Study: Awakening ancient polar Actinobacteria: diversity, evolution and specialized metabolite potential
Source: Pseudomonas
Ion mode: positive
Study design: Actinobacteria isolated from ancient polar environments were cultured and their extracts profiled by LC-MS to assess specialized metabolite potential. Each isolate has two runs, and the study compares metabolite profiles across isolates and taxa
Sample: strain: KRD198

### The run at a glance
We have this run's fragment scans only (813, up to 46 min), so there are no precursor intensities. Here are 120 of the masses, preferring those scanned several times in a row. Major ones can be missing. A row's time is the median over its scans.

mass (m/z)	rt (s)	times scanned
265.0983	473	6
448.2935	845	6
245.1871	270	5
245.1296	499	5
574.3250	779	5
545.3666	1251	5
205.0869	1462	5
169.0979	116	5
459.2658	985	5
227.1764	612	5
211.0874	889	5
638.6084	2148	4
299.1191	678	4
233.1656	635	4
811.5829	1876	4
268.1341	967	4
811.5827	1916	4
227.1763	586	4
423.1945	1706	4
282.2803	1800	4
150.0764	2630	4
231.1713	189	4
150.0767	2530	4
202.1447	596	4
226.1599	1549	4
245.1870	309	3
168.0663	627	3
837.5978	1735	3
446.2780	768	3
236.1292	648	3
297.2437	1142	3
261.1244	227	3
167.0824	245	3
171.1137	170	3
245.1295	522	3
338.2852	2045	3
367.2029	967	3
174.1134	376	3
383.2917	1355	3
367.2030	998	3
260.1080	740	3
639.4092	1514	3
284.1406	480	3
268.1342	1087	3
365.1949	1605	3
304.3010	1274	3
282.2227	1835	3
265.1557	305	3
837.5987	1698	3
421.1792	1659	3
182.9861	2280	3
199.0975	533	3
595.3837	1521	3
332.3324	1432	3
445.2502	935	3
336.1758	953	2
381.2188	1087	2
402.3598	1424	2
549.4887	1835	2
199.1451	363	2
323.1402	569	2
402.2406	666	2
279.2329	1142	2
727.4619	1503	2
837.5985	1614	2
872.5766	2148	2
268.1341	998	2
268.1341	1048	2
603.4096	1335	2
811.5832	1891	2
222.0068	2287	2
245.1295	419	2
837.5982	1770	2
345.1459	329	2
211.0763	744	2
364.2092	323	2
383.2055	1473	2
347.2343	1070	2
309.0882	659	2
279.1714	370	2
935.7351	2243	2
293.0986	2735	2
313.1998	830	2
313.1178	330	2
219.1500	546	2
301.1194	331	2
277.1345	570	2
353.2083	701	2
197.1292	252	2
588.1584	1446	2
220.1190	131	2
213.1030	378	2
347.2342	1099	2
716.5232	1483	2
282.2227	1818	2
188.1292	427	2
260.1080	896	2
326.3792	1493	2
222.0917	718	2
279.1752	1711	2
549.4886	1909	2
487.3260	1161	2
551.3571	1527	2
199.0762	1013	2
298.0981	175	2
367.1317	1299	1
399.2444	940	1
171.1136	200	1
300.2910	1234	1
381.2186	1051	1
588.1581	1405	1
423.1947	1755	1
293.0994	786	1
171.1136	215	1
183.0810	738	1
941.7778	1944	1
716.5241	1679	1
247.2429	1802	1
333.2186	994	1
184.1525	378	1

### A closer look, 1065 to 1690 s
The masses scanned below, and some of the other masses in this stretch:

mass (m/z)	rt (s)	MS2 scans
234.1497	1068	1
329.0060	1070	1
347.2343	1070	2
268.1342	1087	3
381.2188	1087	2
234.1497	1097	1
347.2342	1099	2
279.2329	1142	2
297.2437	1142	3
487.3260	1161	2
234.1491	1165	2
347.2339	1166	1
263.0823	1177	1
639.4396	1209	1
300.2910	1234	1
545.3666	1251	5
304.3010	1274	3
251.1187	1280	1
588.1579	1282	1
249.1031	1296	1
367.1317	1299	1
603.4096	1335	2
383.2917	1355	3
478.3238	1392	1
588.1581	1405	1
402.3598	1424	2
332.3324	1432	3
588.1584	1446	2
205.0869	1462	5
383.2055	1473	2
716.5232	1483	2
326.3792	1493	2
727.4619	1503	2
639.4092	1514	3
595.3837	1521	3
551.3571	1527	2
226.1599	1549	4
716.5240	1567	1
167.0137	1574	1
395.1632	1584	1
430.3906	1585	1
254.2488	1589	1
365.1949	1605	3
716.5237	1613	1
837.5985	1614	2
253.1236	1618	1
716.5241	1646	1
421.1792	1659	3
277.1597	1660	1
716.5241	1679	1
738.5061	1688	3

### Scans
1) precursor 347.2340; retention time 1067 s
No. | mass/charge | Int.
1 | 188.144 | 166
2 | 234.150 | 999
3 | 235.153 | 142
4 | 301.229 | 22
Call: Ion C20H31N2O3+, likely [M+H]+ of C20H30N2O3; structure open. Estimated probability 0.97. Class: Carboxylic acids and derivatives.
Peak formulas, by exact mass: 188.144 C13H18N+ | 234.150 C14H20NO2+
Structure candidates for C20H30N2O3 [M+H]+, most likely first: 11% CC(C)CC(NC(Cc1ccccc1)C(=O)N1CCCCC1)C(=O)O (in silico) | 89% other

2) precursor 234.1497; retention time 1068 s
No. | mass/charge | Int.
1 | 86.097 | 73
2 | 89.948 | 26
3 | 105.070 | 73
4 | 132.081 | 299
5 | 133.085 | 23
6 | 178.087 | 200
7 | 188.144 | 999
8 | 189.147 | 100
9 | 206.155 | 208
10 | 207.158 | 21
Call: The ion is C14H20NO2+. Estimated probability 0.99.
Peak formulas, by exact mass: 86.097 C5H12N+ | 105.070 C8H9+ | 132.081 C9H10N+ | 178.087 C10H12NO2+ loss of C4H8 | 188.144 C13H18N+ loss of CH2O2 | 206.155 C13H20NO+ loss of CO

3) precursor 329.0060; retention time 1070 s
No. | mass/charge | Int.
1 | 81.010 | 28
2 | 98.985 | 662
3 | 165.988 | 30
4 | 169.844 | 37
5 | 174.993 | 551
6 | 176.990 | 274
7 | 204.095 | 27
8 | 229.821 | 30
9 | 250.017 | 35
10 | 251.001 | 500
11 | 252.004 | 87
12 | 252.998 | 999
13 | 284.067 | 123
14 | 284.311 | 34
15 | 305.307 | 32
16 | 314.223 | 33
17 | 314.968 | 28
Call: Formula candidates: C6H11N4O8P2+, score 0.16. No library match.

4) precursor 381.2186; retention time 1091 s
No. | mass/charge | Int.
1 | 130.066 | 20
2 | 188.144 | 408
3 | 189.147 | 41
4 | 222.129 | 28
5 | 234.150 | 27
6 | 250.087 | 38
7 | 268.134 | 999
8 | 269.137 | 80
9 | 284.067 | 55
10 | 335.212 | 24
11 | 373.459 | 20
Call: Ion C23H29N2O3+, likely [M+H]+ of C23H28N2O3; structure open. Estimated probability 0.92.
Peak formulas, by exact mass: 188.144 C13H18N+ | 268.134 C17H18NO2+

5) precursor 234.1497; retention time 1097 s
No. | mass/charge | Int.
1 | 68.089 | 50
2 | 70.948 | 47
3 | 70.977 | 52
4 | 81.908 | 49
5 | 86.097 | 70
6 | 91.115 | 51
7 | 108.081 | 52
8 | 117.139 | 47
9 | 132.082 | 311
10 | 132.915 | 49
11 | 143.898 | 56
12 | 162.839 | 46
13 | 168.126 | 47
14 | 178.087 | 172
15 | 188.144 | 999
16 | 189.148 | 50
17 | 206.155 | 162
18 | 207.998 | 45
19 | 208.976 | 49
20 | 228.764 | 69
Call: Best ion formula, uncertain: C14H20NO2+. The call may need more than this one scan. Estimated probability 0.69.
Peak formulas, by exact mass: 86.097 C5H12N+ | 108.081 C7H10N+ | 132.082 C9H10N+ | 178.087 C10H12NO2+ loss of C4H8 | 188.144 C13H18N+ loss of CH2O2 | 206.155 C13H20NO+ loss of CO

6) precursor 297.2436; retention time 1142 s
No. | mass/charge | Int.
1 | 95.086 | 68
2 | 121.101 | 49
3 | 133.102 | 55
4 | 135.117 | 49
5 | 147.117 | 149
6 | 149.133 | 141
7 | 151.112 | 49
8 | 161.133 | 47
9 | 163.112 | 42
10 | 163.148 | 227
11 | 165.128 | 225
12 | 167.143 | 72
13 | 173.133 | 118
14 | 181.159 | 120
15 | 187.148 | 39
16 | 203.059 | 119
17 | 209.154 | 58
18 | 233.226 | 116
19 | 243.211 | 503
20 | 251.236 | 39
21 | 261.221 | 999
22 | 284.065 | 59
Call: The ion is C18H33O3+. Estimated probability 1.00.
Peak formulas, by exact mass: 95.086 C7H11+ | 121.101 C9H13+ | 133.102 C10H13+ | 135.117 C10H15+ | 147.117 C11H15+ | 149.133 C11H17+ | 151.112 C10H15O+ | 161.133 C12H17+ | 163.112 C11H15O+ | 163.148 C12H19+ | 165.128 C11H17O+ | 167.143 C11H19O+ | 181.159 C12H21O+ | 209.154 C13H21O2+ loss of C5H12O | 233.226 C17H29+ loss of CH2O2 + H2O | 243.211 C18H27+ loss of 3 H2O | 261.221 C18H29O+ loss of 2 H2O

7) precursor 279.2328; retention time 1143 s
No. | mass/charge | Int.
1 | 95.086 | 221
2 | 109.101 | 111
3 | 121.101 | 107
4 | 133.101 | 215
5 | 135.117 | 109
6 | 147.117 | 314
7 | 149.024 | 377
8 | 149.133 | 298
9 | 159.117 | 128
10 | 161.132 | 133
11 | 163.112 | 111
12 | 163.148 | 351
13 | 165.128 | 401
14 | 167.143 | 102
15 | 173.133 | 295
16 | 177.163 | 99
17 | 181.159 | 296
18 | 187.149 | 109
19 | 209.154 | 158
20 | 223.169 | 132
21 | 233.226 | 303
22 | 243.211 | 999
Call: The ion is C18H31O2+. Estimated probability 1.00.
Peak formulas, by exact mass: 95.086 C7H11+ | 109.101 C8H13+ | 121.101 C9H13+ | 133.101 C10H13+ | 135.117 C10H15+ | 147.117 C11H15+ | 149.133 C11H17+ | 161.132 C12H17+ | 163.112 C11H15O+ | 163.148 C12H19+ | 165.128 C11H17O+ | 167.143 C11H19O+ | 177.163 C13H21+ | 181.159 C12H21O+ loss of C6H10O | 209.154 C13H21O2+ loss of C5H10 | 223.169 C14H23O2+ loss of C4H8 | 233.226 C17H29+ loss of CH2O2 | 243.211 C18H27+ loss of 2 H2O

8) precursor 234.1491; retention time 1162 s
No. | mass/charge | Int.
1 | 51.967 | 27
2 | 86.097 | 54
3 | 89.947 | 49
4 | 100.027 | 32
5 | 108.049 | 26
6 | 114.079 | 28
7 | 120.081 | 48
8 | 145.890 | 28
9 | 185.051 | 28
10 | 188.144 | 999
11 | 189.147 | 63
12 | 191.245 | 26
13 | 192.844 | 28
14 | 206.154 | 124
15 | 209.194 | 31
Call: The ion is C14H20NO2+. A better scan would help confirm this. Estimated probability 0.97.
Peak formulas, by exact mass: 86.097 C5H12N+ | 120.081 C8H10N+ | 188.144 C13H18N+ loss of CH2O2 | 206.154 C13H20NO+ loss of CO

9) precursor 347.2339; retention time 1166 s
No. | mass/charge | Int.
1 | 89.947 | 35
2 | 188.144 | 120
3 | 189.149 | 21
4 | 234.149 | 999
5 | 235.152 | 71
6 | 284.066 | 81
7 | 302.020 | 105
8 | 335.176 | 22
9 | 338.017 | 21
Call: Formula candidates: C20H31N2O3+, score 0.12. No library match.

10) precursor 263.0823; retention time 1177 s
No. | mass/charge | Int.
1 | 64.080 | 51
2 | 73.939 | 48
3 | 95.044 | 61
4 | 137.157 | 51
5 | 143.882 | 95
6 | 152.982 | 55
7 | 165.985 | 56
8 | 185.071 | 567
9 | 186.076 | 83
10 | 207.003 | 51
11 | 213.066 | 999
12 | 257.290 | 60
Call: Formula candidates: C16H11N2O2+, score 0.47. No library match.

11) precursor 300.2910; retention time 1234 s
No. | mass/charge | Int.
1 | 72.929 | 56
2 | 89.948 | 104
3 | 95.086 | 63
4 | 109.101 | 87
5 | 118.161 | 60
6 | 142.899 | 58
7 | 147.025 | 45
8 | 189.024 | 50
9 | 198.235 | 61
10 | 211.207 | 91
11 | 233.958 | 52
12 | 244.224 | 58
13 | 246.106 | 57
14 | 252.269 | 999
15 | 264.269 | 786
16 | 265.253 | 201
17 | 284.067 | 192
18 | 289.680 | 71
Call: Ion C18H38NO2+, likely [M+H]+ of C18H37NO2; structure open. Estimated probability 0.97.
Peak formulas, by exact mass: 95.086 C7H11+ | 109.101 C8H13+ | 211.207 C14H27O+ loss of C4H11NO | 252.269 C17H34N+ loss of CH4O2 | 264.269 C18H34N+ loss of 2 H2O | 265.253 C18H33O+ loss of H2O + NH3

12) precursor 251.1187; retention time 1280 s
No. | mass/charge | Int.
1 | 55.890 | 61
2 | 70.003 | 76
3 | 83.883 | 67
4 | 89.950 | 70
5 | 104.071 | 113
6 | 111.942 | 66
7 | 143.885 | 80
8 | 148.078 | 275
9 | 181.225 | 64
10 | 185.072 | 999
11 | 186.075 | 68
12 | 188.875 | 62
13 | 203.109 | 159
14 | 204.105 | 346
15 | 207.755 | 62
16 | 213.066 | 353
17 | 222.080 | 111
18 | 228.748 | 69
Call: Best ion formula, uncertain: C16H15N2O+. Some main peaks are unassigned, so the spectrum may be mixed.

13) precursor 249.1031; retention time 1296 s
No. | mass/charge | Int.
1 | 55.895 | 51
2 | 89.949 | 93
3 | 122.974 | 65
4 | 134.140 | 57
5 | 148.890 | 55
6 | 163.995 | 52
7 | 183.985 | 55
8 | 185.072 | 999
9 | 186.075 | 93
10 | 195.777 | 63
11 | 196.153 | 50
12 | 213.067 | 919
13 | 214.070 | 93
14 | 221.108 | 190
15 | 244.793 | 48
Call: Best ion formula, uncertain: C16H13N2O+. Estimated probability 0.64.
Peak formulas, by exact mass: 185.072 C11H9N2O+ loss of C5H4 | 221.108 C15H13N2+ loss of CO

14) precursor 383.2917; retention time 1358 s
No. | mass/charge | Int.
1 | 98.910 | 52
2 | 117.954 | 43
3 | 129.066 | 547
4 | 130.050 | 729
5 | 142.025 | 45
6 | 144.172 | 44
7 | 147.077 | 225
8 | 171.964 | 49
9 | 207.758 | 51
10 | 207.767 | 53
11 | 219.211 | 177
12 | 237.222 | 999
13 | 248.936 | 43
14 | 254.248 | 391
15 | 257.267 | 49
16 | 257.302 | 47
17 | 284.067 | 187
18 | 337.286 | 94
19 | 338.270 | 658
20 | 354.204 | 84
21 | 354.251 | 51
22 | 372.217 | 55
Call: Probably FA 16:1 amide of glutamine, C21H38N2O4, as [M+H]+. Estimated probability 0.84.
Peak formulas, by exact mass: 129.066 C5H9N2O2+ | 130.050 C5H8NO3+ | 147.077 C5H11N2O3+ | 219.211 C16H27+ | 237.222 C16H29O+ | 254.248 C16H32NO+ | 337.286 C20H37N2O2+ loss of CH2O2 | 338.270 C20H36NO3+ loss of CH3NO

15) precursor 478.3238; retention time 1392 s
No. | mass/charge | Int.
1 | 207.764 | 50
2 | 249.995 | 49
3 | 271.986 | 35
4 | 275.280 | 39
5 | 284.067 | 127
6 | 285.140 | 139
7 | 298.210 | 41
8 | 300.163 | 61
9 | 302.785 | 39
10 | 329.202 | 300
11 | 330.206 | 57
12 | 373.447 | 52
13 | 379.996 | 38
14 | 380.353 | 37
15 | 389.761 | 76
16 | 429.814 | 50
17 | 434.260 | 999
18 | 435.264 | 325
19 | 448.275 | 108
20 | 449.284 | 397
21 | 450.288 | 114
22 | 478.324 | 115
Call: Ion C33H40N3+, likely [M+H]+ of C33H39N3; structure open. Estimated probability 0.84. Class: Benzene and substituted derivatives.
Peak formulas, by exact mass: 285.140 C20H17N2+ | 329.202 C23H25N2+ | 434.260 C30H32N3+ loss of C3H8 | 448.275 C31H34N3+ loss of C2H6 | 449.284 C31H35N3+• | 478.324 C33H40N3+ (precursor)
Structure candidates, most likely first: 53% CCN=C1C=CC(=C(c2ccc(N(CC)CC)cc2)c2ccc(N(CC)CC)cc2)c2ccccc21 as [M+H]+ | 8% cascade blue, CCNc1cc(C(=C2C=CC(=[N+](CC)CC)C=C2)c2ccc(N(CC)CC)cc2)cc2ccccc12 as [M]+ | 6% CCN=C1C=C(c2ccc(N(CC)CC)cc2)C(=Cc2ccc(N(CC)CC)cc2)c2ccccc21 as [M+H]+ | 33% other

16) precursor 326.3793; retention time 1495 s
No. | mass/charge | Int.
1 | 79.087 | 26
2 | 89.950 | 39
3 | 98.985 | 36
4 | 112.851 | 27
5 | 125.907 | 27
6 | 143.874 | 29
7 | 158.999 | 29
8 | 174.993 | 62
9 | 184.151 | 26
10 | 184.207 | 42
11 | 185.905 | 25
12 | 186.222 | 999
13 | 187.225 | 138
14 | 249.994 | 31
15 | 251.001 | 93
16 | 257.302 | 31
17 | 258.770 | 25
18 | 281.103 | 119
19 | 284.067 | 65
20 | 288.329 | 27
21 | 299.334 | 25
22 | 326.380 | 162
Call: Tentatively Didecyl-dimethylammonium, CCCCCCCCCC[N+](C)(C)CCCCCCCCCC or a related isomer (C22H48N, [M]+). Estimated probability 0.57. Class: Organonitrogen compounds.
Peak formulas, by exact mass: 184.207 C12H26N+ | 186.222 C12H28N+ | 326.380 C22H48N+ (precursor)

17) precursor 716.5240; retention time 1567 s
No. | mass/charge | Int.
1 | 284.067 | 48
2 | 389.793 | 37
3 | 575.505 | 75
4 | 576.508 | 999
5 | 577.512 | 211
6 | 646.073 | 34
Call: Best ion formula, uncertain: C39H75NO8P+.

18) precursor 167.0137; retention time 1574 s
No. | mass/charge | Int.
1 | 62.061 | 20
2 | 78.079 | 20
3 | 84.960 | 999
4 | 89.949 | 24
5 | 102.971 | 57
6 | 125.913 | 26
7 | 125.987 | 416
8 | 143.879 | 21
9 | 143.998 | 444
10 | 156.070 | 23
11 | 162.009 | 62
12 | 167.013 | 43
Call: Reads as inorganic or metal-containing ion. Estimated probability 0.80.

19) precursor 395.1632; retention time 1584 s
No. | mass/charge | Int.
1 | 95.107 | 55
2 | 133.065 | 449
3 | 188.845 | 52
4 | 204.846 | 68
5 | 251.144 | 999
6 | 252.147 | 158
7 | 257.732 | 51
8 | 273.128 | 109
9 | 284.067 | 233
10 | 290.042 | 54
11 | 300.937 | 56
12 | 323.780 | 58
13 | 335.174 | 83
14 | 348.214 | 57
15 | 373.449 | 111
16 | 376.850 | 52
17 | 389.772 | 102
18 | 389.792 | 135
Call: Best ion formula, uncertain: C21H28ClO5+. Estimated probability 0.64. Class: Steroids and steroid derivatives.
Peak formulas, by exact mass: 133.065 C9H9O+ | 251.144 C18H19O+ | 273.128 C20H17O+
Structure candidates for C21H27ClO5 [M+H]+, most likely first: 38% Loteprednol, CC12C=CC(=O)C=C1CCC1C2C(O)CC2(C)C1CCC2(O)C(=O)OCCl | 62% other

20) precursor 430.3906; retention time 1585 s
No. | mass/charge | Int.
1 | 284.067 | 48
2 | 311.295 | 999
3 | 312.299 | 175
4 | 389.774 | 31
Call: Formula candidates: C25H52NO4+, score 0.13. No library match.

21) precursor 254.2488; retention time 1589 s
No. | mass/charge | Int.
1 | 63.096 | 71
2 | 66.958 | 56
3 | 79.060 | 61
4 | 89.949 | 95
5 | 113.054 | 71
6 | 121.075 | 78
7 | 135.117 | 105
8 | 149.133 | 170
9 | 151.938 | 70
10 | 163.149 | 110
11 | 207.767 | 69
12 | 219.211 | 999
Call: Best ion formula, uncertain: C16H32NO+. Estimated probability 0.84.
Peak formulas, by exact mass: 135.117 C10H15+ | 219.211 C16H27+ loss of H2O + NH3

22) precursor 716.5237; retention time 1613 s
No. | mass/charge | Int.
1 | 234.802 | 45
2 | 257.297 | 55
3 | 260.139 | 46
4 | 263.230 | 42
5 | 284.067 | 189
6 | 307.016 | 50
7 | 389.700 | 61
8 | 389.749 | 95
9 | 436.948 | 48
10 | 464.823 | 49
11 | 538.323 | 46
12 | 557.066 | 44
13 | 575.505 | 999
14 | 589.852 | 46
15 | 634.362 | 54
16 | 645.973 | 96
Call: Fragments are those of a phosphatidylethanolamine. Mass fits PE 34:2, C39H74NO8P, as [M+H]+. Only the total of carbons and double bonds is known.
Peak formulas, by exact mass: 575.505 C37H67O4+

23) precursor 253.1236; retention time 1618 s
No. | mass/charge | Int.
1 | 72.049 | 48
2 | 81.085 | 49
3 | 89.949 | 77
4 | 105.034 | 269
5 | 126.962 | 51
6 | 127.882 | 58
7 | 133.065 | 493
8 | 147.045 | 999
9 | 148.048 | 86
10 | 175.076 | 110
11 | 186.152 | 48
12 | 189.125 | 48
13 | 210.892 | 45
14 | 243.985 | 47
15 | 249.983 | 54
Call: Ion C17H17O2+, likely [M+H]+ of C17H16O2; structure open. Estimated probability 0.72.
Peak formulas, by exact mass: 105.034 C7H5O+ | 133.065 C9H9O+ | 147.045 C9H7O2+ | 175.076 C11H11O2+ loss of C6H6

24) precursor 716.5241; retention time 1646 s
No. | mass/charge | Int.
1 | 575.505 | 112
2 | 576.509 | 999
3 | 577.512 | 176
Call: The ion is C39H75NO8P+. A better scan would help confirm this.

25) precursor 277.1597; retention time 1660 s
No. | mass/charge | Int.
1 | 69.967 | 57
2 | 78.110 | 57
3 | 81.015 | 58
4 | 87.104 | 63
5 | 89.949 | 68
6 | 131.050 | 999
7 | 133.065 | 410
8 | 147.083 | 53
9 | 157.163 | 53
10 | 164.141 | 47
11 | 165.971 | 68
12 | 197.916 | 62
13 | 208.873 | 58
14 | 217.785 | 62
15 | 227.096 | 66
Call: Formula candidates: C20H21O+, score 0.65. If C20H21O+: assigned ions: 133.065 C9H9O+, 131.050 C9H7O+. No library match.

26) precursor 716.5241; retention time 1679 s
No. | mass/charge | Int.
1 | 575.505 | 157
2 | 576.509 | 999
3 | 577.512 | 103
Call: The ion is C39H75NO8P+. A better scan would help confirm this.

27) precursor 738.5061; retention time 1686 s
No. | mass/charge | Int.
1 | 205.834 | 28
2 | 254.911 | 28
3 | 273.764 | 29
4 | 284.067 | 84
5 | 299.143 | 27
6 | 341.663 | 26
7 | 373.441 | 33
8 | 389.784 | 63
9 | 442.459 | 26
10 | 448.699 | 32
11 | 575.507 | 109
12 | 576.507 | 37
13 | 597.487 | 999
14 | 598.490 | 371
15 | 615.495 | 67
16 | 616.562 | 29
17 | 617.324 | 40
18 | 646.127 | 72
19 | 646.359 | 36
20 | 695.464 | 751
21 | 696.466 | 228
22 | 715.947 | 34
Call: Probably PE 34:2, C39H74NO8P, as [M+Na]+. Another ion of the same compound would help confirm this. Estimated probability 0.86.
Peak formulas, by exact mass: 284.067 C10H16NNaO5P+ | 575.507 C37H67O4+ | 615.495 C37H68NaO5+ | 695.464 C37H69NaO8P+ loss of C2H5N

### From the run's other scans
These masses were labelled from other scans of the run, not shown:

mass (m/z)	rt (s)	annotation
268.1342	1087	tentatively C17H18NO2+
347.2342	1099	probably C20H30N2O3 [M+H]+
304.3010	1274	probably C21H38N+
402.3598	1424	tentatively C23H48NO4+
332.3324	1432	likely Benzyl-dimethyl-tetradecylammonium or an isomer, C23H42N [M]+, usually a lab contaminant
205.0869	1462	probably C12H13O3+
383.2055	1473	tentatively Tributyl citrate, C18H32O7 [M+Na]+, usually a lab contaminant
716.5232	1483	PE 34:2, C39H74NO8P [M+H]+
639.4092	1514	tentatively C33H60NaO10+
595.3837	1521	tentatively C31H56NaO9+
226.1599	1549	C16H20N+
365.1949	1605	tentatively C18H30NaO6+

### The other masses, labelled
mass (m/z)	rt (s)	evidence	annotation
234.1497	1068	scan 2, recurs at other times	C14H20NO2+ (perhaps background, or a peak's tail)
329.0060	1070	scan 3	unlabelled
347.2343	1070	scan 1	probably C20H30N2O3 [M+H]+
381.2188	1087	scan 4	probably C23H28N2O3 [M+H]+
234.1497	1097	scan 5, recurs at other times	tentatively C14H20NO2+ (perhaps background, or a peak's tail)
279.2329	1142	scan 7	C18H31O2+
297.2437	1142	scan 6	C18H33O3+
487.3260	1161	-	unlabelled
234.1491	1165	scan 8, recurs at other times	probably C14H20NO2+ (perhaps background, or a peak's tail)
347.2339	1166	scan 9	unlabelled
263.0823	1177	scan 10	unlabelled
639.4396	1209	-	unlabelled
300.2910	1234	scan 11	probably C18H37NO2 [M+H]+
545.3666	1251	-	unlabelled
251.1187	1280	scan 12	tentatively C16H15N2O+ (the spectrum may be mixed)
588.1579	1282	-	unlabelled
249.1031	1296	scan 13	tentatively C16H13N2O+
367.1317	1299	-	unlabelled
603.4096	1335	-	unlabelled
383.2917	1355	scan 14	likely FA 16:1 amide of glutamine, C21H38N2O4 [M+H]+
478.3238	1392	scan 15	probably C33H39N3 [M+H]+
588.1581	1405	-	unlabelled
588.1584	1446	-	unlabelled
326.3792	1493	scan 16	tentatively Didecyl-dimethylammonium or an isomer, C22H48N [M]+, usually a lab contaminant
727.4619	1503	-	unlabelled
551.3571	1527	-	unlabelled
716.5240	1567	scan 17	tentatively C39H75NO8P+
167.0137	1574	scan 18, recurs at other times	probably an inorganic or metal-containing ion (perhaps background, or a peak's tail)
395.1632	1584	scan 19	tentatively C21H28ClO5+
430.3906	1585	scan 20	unlabelled
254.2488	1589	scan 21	tentatively C16H32NO+
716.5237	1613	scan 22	PE 34:2, C39H74NO8P [M+H]+
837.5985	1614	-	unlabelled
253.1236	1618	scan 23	probably C17H16O2 [M+H]+
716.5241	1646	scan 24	probably C39H75NO8P+
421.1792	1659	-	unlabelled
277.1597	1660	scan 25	unlabelled
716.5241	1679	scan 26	probably C39H75NO8P+
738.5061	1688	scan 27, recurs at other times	likely PE 34:2, C39H74NO8P [M+Na]+ (perhaps background, or a peak's tail)